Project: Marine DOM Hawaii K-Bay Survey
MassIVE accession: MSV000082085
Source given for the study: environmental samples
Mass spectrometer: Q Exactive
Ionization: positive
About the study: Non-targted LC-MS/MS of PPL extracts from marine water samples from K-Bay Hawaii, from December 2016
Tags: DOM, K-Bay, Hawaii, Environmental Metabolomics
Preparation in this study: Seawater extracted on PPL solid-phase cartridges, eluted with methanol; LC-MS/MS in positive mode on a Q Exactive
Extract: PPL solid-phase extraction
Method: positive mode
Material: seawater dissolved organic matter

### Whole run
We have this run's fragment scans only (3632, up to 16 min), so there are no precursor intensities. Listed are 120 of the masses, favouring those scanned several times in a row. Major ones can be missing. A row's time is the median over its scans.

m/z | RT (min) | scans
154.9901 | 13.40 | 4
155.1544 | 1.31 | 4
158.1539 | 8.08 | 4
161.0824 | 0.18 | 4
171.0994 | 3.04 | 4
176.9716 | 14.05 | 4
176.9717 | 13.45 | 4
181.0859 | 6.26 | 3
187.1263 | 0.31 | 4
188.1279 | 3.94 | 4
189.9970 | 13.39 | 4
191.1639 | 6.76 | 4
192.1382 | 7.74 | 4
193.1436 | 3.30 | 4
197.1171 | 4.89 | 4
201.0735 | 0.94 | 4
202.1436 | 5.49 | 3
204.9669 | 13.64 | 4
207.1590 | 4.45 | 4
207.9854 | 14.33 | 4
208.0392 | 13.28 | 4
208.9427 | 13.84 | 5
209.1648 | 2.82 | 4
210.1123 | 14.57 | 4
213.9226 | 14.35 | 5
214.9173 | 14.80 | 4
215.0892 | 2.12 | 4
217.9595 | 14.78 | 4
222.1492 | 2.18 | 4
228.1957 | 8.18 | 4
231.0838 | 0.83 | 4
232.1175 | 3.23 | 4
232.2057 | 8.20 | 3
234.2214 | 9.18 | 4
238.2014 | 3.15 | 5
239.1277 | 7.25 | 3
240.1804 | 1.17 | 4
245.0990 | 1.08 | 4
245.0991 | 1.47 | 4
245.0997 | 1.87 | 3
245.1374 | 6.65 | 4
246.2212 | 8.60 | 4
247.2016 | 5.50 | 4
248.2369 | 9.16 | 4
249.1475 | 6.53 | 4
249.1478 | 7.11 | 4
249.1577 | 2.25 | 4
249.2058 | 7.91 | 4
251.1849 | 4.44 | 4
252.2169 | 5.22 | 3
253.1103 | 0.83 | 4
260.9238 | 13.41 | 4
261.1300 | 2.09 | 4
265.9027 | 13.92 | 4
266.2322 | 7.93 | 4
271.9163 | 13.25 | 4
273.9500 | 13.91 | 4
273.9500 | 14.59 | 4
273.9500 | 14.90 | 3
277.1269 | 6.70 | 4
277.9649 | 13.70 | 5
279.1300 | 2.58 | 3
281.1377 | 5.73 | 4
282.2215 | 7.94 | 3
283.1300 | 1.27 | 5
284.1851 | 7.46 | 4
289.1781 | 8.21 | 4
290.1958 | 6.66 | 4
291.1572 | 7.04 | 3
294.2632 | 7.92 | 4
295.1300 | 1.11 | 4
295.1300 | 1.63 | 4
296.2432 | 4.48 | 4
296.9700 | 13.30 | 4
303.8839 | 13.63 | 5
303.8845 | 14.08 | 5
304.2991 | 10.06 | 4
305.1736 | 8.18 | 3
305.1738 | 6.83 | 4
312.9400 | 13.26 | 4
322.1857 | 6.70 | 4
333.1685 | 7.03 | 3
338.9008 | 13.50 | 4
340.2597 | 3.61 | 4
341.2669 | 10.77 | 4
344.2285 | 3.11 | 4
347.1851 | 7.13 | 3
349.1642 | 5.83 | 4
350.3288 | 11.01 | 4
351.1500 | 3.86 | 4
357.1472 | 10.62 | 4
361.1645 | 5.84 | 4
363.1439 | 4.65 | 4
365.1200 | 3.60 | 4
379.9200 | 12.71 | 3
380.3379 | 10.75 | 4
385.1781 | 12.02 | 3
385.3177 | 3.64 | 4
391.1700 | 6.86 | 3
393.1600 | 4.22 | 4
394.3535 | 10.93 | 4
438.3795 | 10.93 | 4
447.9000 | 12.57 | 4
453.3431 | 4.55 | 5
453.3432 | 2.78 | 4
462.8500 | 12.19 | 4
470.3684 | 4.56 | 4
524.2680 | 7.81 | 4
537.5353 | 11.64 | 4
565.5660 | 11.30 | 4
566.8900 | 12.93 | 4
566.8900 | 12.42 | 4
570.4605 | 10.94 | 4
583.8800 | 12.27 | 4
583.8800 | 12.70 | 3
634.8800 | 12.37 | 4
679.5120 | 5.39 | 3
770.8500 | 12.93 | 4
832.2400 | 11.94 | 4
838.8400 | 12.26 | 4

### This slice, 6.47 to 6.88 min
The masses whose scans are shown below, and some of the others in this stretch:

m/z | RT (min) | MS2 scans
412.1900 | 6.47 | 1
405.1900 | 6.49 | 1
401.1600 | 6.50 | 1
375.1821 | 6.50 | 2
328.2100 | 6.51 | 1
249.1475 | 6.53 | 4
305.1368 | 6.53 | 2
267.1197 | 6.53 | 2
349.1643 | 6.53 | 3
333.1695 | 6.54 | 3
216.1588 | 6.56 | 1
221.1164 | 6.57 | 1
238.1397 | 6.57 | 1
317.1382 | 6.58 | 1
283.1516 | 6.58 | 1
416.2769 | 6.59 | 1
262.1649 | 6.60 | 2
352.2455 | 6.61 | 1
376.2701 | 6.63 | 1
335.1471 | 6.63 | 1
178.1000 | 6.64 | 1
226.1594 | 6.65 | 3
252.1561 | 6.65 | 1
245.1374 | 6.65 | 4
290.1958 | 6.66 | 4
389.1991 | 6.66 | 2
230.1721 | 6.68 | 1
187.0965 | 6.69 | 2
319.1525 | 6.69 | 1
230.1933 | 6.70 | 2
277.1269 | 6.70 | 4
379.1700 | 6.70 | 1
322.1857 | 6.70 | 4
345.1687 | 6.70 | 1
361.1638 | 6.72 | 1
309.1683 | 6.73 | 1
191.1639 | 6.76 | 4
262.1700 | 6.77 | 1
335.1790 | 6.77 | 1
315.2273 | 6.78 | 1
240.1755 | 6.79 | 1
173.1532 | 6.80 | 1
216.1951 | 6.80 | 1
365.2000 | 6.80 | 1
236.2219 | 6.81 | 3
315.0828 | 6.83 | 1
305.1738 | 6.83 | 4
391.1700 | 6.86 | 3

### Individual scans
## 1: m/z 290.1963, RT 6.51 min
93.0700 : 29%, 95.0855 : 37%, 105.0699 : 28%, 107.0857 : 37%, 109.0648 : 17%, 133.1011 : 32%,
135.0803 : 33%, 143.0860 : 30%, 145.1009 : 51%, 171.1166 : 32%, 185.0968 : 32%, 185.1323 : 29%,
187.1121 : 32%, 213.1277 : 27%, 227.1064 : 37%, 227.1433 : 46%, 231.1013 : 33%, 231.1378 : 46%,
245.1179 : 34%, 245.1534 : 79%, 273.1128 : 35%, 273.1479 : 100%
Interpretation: Tentative composition C14H28NO5+. The call may need more than this one scan.

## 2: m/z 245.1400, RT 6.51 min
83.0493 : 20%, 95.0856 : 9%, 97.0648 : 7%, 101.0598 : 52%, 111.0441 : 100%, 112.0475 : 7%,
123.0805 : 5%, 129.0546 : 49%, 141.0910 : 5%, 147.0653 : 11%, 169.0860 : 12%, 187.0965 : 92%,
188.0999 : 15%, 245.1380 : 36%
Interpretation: Ion formula C12H21O5+; adduct and structure open. Confidence 0.99.
Peak formulas, by exact mass: 83.0493 C5H7O+ | 95.0856 C7H11+ | 97.0648 C6H9O+ | 101.0598 C5H9O2+ | 111.0441 C6H7O2+ | 123.0805 C8H11O+ | 129.0546 C6H9O3+ | 141.0910 C8H13O2+ | 147.0653 C6H11O4+ loss of C6H10O | 169.0860 C9H13O3+ loss of C3H8O2 | 187.0965 C9H15O4+ loss of C3H6O | 245.1380 C12H21O5+ (precursor)

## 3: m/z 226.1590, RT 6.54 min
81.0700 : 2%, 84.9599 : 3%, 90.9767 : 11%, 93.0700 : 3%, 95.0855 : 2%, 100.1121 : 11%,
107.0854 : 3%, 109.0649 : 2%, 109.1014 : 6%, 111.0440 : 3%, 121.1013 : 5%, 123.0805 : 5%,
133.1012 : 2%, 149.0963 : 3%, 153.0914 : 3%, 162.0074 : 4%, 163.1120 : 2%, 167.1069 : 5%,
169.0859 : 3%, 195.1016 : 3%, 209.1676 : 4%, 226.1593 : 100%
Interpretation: Tentative composition C16H20N+. The call may need more than this one scan.

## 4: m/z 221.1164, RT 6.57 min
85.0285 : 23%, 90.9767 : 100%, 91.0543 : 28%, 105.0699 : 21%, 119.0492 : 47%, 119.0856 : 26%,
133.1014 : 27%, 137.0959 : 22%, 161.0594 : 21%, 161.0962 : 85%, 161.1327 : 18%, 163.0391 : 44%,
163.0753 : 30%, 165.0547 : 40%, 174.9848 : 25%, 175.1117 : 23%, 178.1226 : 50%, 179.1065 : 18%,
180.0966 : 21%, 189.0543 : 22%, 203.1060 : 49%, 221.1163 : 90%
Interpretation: Ion formula C13H17O3+; adduct and structure open. Confidence 1.00.
Peak formulas, by exact mass: 85.0285 C4H5O2+ | 91.0543 C7H7+ | 105.0699 C8H9+ | 119.0492 C8H7O+ | 119.0856 C9H11+ | 133.1014 C10H13+ loss of C3H4O3 | 137.0959 C9H13O+ loss of C4H4O2 | 161.0594 C10H9O2+ loss of C3H8O | 161.0962 C11H13O+ loss of C2H4O2 | 163.0391 C9H7O3+ loss of C4H10 | 163.0753 C10H11O2+ loss of C3H6O | 165.0547 C9H9O3+ loss of C4H8 | 175.1117 C12H15O+ loss of CH2O2 | 179.1065 C11H15O2+ loss of C2H2O | 203.1060 C13H15O2+ loss of H2O | 221.1163 C13H17O3+ (precursor)

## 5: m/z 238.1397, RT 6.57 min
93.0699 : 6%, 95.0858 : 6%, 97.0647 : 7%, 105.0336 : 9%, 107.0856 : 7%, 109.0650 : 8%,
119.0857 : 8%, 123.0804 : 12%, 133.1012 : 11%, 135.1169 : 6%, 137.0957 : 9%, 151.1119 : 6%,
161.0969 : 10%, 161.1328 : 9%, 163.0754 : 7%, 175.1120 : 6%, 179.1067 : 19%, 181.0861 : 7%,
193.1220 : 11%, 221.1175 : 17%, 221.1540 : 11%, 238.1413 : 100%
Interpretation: C11H21NNaO3+; most likely C11H21NO3 as [M+Na]+. No structure assigned. This ion alone may not settle the call. Confidence 0.85.
Peak formulas, by exact mass: 93.0699 C7H9+ | 95.0858 C7H11+ | 97.0647 C6H9O+ | 105.0336 C7H5O+ | 107.0856 C8H11+ | 109.0650 C7H9O+ | 119.0857 C9H11+ | 123.0804 C8H11O+ | 133.1012 C10H13+ | 135.1169 C10H15+ | 137.0957 C9H13O+ | 151.1119 C10H15O+ | 161.0969 C11H13O+ | 179.1067 C11H15O2+ | 238.1413 C11H21NNaO3+ (precursor)

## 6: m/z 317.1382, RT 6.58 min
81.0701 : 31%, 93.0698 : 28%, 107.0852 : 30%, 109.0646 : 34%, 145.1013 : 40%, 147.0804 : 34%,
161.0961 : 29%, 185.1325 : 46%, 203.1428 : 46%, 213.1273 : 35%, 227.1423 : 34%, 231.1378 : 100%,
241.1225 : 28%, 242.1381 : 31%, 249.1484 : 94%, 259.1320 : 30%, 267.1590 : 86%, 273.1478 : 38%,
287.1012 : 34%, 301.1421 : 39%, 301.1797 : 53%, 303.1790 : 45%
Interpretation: C18H21O5+; most likely C18H20O5 as [M+H]+. No structure assigned. Confidence 0.72.
Peak formulas, by exact mass: 81.0701 C6H9+ | 93.0698 C7H9+ | 107.0852 C8H11+ | 109.0646 C7H9O+ | 145.1013 C11H13+ | 147.0804 C10H11O+ | 161.0961 C11H13O+ | 185.1325 C14H17+ | 203.1428 C14H19O+ | 213.1273 C15H17O+ | 227.1423 C16H19O+ loss of C2H2O4 | 231.1378 C15H19O2+ loss of C3H2O3 | 241.1225 C16H17O2+ loss of C2H4O3 | 259.1320 C16H19O3+ loss of C2H2O2 | 273.1478 C17H21O3+ loss of CO2

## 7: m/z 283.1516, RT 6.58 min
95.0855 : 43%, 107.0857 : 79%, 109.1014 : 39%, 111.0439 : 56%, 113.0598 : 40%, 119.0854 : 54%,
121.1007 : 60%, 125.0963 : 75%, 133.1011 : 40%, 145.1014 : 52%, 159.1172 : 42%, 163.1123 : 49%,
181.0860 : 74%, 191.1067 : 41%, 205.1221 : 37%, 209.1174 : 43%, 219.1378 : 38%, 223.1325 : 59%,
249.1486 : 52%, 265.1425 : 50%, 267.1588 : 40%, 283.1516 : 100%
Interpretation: Losses from the precursor: H2O to 265.1425. Fragments with one fitting formula: 159.1172 C12H15+, 145.1014 C11H13+, 133.1011 C10H13+, 121.1007 C9H13+, 119.0854 C9H11+, 109.1014 C8H13+, 107.0857 C8H11+, 95.0855 C7H11+.

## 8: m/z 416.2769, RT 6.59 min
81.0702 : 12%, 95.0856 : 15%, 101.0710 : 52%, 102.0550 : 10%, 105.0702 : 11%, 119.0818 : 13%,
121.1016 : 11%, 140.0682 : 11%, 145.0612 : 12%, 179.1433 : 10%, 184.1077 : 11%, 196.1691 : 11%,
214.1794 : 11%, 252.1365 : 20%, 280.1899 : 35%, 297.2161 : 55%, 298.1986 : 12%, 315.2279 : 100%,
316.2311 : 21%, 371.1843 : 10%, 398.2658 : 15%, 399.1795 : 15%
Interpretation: C20H38N3O6+; most likely C20H37N3O6 as [M+H]+. No structure assigned. Confidence 0.84.
Peak formulas, by exact mass: 81.0702 C6H9+ | 95.0856 C7H11+ | 101.0710 C4H9N2O+ | 102.0550 C4H8NO2+ | 105.0702 C8H9+ | 119.0818 C4H11N2O2+ | 121.1016 C9H13+ | 145.0612 C5H9N2O3+ | 179.1433 C12H19O+ | 184.1077 C8H14N3O2+ | 196.1691 C12H22NO+ | 214.1794 C12H24NO2+ | 252.1365 C14H20O4+• | 280.1899 C16H26NO3+ | 297.2161 C16H29N2O3+ | 298.1986 C11H28N3O6+ | 315.2279 C16H31N2O4+ | 398.2658 C20H36N3O5+ loss of H2O

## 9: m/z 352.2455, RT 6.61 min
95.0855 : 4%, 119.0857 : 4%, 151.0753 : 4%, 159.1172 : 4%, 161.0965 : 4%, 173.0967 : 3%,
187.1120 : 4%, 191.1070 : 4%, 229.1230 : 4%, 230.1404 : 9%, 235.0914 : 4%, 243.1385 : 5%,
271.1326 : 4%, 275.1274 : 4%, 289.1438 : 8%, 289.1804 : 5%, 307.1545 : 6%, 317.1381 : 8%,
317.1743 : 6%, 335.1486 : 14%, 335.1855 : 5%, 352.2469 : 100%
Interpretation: Fragments with one fitting formula: 119.0857 C9H11+, 95.0855 C7H11+.

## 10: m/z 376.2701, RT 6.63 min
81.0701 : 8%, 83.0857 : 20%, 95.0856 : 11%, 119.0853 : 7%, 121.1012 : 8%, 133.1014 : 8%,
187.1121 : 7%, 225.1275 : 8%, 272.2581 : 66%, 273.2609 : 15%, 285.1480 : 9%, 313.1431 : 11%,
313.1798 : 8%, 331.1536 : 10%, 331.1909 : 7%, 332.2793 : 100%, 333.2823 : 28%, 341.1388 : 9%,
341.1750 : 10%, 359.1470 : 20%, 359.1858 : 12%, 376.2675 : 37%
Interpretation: Losses from the precursor: CO2 to 332.2793. Fragments with one fitting formula: 133.1014 C10H13+, 121.1012 C9H13+, 119.0853 C9H11+, 95.0856 C7H11+, 83.0857 C6H11+, 81.0701 C6H9+. Ranked ion formulas (unconfirmed): C19H38NO6+ 0.14.

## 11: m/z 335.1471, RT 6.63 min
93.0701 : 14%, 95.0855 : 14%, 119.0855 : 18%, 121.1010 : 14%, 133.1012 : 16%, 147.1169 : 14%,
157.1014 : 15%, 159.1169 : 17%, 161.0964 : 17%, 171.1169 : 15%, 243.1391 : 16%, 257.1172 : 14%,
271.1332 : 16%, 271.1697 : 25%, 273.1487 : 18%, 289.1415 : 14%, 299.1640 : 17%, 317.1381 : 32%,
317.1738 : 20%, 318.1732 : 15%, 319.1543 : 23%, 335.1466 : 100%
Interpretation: Tentative composition C16H24NaO6+. Confidence 0.74.
Peak formulas, by exact mass: 93.0701 C7H9+ | 95.0855 C7H11+ | 119.0855 C9H11+ | 121.1010 C9H13+ | 133.1012 C10H13+ | 147.1169 C11H15+ | 157.1014 C12H13+ | 159.1169 C12H15+ | 161.0964 C11H13O+ | 171.1169 C13H15+ | 243.1391 C16H19O2+ | 257.1172 C16H17O3+ | 289.1415 C15H22NaO4+ loss of CH2O2 | 317.1381 C16H22NaO5+ loss of H2O | 335.1466 C16H24NaO6+ (precursor)

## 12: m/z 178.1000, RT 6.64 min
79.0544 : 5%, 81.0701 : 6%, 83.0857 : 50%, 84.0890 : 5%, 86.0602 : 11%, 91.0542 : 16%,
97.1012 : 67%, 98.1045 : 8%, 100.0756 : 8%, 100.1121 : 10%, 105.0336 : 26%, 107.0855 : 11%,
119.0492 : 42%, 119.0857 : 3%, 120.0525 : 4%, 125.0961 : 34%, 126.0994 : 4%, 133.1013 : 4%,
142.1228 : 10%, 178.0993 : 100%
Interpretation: [M+H]+ of C8H16ClNO; best candidate, uncertain: 8-chlorooctanamide, NC(=O)CCCCCCCCl. Confidence 0.51.
Peak formulas, by exact mass: 79.0544 C6H7+ | 81.0701 C6H9+ | 83.0857 C6H11+ loss of C2H6ClNO | 86.0602 C4H8NO+ loss of C4H9Cl | 97.1012 C7H13+ loss of CH4ClNO | 100.0756 C5H10NO+ loss of C3H7Cl | 100.1121 C6H14N+ loss of C2H3ClO | 142.1228 C8H16NO+ loss of HCl | 178.0993 C8H17ClNO+ (precursor)
Structure candidates for C8H16ClNO [M+H]+, most likely first: 8-chlorooctanamide, NC(=O)CCCCCCCCl: 0.51 | something else: 0.49

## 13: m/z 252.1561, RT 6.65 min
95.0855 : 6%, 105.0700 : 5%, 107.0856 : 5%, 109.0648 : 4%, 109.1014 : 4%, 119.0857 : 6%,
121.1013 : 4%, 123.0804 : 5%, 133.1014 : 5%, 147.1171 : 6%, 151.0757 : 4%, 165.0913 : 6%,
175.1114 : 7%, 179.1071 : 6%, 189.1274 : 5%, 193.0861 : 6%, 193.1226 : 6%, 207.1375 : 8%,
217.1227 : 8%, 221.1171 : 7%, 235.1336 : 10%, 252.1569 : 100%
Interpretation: Ion formula C12H23NNaO3+; adduct and structure open. This ion alone may not settle the call. Confidence 0.96.
Peak formulas, by exact mass: 95.0855 C7H11+ | 105.0700 C8H9+ | 107.0856 C8H11+ | 109.0648 C7H9O+ | 109.1014 C8H13+ | 119.0857 C9H11+ | 121.1013 C9H13+ | 123.0804 C8H11O+ | 133.1014 C10H13+ | 147.1171 C11H15+ | 151.0757 C9H11O2+ | 165.0913 C10H13O2+ | 175.1114 C12H15O+ | 179.1071 C11H15O2+ | 193.1226 C12H17O2+ | 252.1569 C12H23NNaO3+ (precursor)

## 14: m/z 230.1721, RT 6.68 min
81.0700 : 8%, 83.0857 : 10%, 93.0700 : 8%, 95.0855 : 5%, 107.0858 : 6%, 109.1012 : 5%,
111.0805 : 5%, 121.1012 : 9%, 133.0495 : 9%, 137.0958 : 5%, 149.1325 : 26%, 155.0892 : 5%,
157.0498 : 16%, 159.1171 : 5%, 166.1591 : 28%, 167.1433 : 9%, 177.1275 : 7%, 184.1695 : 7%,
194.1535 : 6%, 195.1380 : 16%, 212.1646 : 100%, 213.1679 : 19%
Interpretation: Unassigned.

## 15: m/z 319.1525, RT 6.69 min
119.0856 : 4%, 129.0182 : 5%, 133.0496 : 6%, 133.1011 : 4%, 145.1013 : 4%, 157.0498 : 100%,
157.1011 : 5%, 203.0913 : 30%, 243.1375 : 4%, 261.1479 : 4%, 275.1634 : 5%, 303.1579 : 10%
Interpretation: C18H23O5+; most likely C18H22O5 as [M+H]+. No structure assigned. A better scan would help confirm this. Confidence 0.83.
Peak formulas, by exact mass: 119.0856 C9H11+ | 129.0182 C5H5O4+ | 133.0496 C5H9O4+ | 133.1011 C10H13+ | 145.1013 C11H13+ | 157.0498 C7H9O4+ | 157.1011 C12H13+ | 203.0913 C9H15O5+ | 243.1375 C16H19O2+ loss of C2H4O3 | 261.1479 C16H21O3+ loss of C2H2O2 | 275.1634 C17H23O3+ loss of CO2

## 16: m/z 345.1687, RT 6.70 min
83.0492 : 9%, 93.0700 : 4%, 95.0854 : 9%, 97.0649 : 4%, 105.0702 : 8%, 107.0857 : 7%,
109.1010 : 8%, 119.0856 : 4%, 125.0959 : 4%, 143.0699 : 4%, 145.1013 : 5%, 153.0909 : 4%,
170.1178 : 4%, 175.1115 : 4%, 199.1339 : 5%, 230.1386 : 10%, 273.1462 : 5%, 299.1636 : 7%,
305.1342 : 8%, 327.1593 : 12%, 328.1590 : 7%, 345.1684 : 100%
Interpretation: Tentative composition C20H25O5+. Confidence 0.78.
Peak formulas, by exact mass: 83.0492 C5H7O+ | 93.0700 C7H9+ | 95.0854 C7H11+ | 97.0649 C6H9O+ | 105.0702 C8H9+ | 107.0857 C8H11+ | 109.1010 C8H13+ | 119.0856 C9H11+ | 125.0959 C8H13O+ | 143.0699 C7H11O3+ | 145.1013 C11H13+ | 153.0909 C9H13O2+ | 175.1115 C12H15O+ | 199.1339 C11H19O3+ | 299.1636 C19H23O3+ loss of CH2O2 | 327.1593 C20H23O4+ loss of H2O | 345.1684 C20H25O5+ (precursor)

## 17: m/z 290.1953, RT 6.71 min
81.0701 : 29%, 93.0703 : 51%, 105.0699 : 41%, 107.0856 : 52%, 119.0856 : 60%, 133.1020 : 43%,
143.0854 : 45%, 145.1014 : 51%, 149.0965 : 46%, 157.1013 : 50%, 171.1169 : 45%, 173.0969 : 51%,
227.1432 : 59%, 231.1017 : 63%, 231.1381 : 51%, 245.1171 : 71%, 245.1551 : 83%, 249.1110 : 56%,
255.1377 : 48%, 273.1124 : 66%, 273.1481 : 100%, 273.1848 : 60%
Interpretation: Tentative composition C14H28NO5+. A better scan would help confirm this. Confidence 0.90.
Peak formulas, by exact mass: 81.0701 C6H9+ | 93.0703 C7H9+ | 105.0699 C8H9+ | 107.0856 C8H11+ | 119.0856 C9H11+ | 133.1020 C10H13+ | 143.0854 C11H11+ | 145.1014 C11H13+ | 149.0965 C10H13O+ | 157.1013 C12H13+ | 171.1169 C13H15+ | 173.0969 C12H13O+

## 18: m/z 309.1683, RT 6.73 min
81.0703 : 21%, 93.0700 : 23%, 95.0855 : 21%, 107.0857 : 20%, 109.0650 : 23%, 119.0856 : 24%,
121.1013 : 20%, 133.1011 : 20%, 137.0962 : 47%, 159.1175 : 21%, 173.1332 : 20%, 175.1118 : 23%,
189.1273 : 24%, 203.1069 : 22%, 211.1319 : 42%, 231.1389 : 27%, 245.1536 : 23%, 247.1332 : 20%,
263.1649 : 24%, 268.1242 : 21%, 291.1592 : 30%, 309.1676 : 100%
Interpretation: C17H25O5+; most likely C17H24O5 as [M+H]+. No structure assigned. A better scan would help confirm this. Confidence 0.72.
Peak formulas, by exact mass: 81.0703 C6H9+ | 93.0700 C7H9+ | 95.0855 C7H11+ | 107.0857 C8H11+ | 109.0650 C7H9O+ | 119.0856 C9H11+ | 121.1013 C9H13+ | 133.1011 C10H13+ | 137.0962 C9H13O+ | 159.1175 C12H15+ | 173.1332 C13H17+ | 175.1118 C12H15O+ | 189.1273 C13H17O+ | 203.1069 C13H15O2+ | 211.1319 C12H19O3+ loss of C5H6O2 | 231.1389 C15H19O2+ loss of C2H6O3 | 245.1536 C16H21O2+ loss of CH2O2 + H2O | 247.1332 C15H19O3+ loss of C2H6O2 | 263.1649 C16H23O3+ loss of CH2O2 | 291.1592 C17H23O4+ loss of H2O | 309.1676 C17H25O5+ (precursor)

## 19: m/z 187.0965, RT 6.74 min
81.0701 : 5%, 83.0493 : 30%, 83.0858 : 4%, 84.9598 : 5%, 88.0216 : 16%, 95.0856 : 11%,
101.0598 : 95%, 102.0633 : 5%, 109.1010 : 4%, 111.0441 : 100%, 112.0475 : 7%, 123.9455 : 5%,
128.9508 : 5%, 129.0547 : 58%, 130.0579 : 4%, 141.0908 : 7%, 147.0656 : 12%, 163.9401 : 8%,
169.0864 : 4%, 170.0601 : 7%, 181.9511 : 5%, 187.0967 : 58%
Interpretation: C9H15O4+; most likely C9H14O4 as [M+H]+. No structure assigned. Confidence 0.71.
Peak formulas, by exact mass: 81.0701 C6H9+ | 83.0493 C5H7O+ | 83.0858 C6H11+ | 95.0856 C7H11+ loss of C2H4O4 | 101.0598 C5H9O2+ loss of C4H6O2 | 109.1010 C8H13+ loss of CH2O4 | 111.0441 C6H7O2+ loss of C3H8O2 | 129.0547 C6H9O3+ loss of C3H6O | 141.0908 C8H13O2+ loss of CH2O2 | 147.0656 C6H11O4+ loss of C3H4 | 169.0864 C9H13O3+ loss of H2O | 187.0967 C9H15O4+ (precursor)
Structure candidates for C9H14O4 [M+H]+, most likely first: 2-methyl-1,4-dioxecane-5,10-dione, CC1COC(=O)CCCCC(=O)O1: 0.32 | 6-oxo-6-prop-2-enoxyhexanoic acid, C=CCOC(=O)CCCCC(=O)O: 0.06 | 2-ethyl-1,3-dioxonane-4,9-dione, CCC1OC(=O)CCCCC(=O)O1: 0.04 | 1,5-dioxacycloundecane-6,11-dione, O=C1CCCCC(=O)OCCCO1: 0.03 | something else: 0.55

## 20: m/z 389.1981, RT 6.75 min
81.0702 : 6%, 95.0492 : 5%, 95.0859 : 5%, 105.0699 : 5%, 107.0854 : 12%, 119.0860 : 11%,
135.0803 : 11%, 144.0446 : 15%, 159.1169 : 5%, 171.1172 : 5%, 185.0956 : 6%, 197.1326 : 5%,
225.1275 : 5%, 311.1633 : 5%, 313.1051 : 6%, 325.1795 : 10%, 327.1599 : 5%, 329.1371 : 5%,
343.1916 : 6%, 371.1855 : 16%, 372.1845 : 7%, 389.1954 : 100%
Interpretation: Tentative composition C22H29O6+. A better scan would help confirm this. Confidence 0.77.
Peak formulas, by exact mass: 81.0702 C6H9+ | 95.0492 C6H7O+ | 95.0859 C7H11+ | 105.0699 C8H9+ | 107.0854 C8H11+ | 119.0860 C9H11+ | 135.0803 C9H11O+ | 159.1169 C12H15+ | 171.1172 C13H15+ | 185.0956 C13H13O+ | 197.1326 C15H17+ | 225.1275 C16H17O+ | 311.1633 C20H23O3+ loss of C2H6O3 | 325.1795 C21H25O3+ loss of CH2O2 + H2O | 327.1599 C20H23O4+ loss of C2H6O2 | 329.1371 C19H21O5+ loss of C3H8O | 343.1916 C21H27O4+ loss of CH2O2 | 371.1855 C22H27O5+ loss of H2O | 389.1954 C22H29O6+ (precursor)

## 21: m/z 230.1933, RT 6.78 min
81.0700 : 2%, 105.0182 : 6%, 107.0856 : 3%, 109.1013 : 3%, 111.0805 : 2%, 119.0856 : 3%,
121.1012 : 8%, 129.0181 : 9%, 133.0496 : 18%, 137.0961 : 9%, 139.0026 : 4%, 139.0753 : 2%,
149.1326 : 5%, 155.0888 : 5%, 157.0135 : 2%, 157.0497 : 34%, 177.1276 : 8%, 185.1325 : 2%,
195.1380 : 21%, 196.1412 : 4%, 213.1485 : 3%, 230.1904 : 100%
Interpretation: Not annotated.

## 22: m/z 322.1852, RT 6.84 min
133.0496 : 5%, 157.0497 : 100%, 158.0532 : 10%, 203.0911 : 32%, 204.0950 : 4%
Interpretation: C14H28NO7+; most likely C14H24O7 as [M+NH4]+. No structure assigned. Confidence 0.87.
Peak formulas, by exact mass: 133.0496 C5H9O4+ | 157.0497 C7H9O4+ | 203.0911 C9H15O5+

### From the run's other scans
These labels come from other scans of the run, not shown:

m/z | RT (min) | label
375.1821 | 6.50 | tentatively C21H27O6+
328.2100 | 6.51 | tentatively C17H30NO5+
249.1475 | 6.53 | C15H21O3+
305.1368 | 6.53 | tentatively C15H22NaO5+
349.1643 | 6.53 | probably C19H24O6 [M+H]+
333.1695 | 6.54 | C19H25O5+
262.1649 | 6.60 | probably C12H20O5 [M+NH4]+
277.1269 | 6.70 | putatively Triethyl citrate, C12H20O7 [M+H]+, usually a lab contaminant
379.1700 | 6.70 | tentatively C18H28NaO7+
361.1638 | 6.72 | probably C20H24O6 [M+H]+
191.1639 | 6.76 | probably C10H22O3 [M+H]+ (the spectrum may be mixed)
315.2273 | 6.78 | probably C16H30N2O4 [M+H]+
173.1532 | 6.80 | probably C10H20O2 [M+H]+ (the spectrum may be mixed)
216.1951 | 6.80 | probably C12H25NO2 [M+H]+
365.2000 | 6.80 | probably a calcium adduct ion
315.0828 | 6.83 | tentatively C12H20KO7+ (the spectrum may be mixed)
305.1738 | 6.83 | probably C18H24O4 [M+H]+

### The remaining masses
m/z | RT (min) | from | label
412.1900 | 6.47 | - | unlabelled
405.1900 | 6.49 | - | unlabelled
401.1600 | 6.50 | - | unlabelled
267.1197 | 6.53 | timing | probably [M+Na]+ of the molecule that gives 262.1649 (C12H20O5)
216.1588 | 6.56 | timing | probably [M+H]+ of the molecule that gives 238.1397 (C11H21NO3)
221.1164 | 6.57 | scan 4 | C13H17O3+
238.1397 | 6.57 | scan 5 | probably C11H21NO3 [M+Na]+
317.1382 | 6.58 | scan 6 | probably C18H20O5 [M+H]+
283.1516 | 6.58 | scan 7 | unlabelled
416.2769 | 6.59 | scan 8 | probably C20H37N3O6 [M+H]+
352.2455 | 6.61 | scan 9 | unlabelled
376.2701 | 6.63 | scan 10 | unlabelled
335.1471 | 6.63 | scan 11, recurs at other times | tentatively C16H24NaO6+ (perhaps background, or a peak's tail)
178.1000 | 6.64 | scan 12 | tentatively 8-chlorooctanamide, C8H16ClNO [M+H]+
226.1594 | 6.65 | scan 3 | tentatively C16H20N+
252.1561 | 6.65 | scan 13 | probably C12H23NNaO3+
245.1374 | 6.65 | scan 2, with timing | probably [M+H]+ of the molecule that gives 262.1649 (C12H20O5)
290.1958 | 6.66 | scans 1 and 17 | tentatively C14H28NO5+
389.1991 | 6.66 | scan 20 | tentatively C22H29O6+
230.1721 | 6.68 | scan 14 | unlabelled
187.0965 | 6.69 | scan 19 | probably C9H14O4 [M+H]+
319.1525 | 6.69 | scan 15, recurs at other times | probably C18H22O5 [M+H]+ (perhaps background, or a peak's tail)
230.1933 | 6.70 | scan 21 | unlabelled
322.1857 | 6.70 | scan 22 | probably C14H24O7 [M+NH4]+
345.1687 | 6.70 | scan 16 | tentatively C20H25O5+
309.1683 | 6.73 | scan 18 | probably C17H24O5 [M+H]+
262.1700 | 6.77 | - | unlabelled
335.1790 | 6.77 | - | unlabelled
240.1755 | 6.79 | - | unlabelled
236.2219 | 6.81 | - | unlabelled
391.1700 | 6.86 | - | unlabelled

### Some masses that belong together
- At 6.57 min, 2 masses probably come from one molecule, C11H21NO3: 238.1397 [M+Na]+ and 216.1588 [M+H]+.
- At 6.60 min, 3 masses probably come from one molecule, C12H20O5: 262.1649 [M+NH4]+, 245.1374 [M+H]+ and 267.1197 [M+Na]+.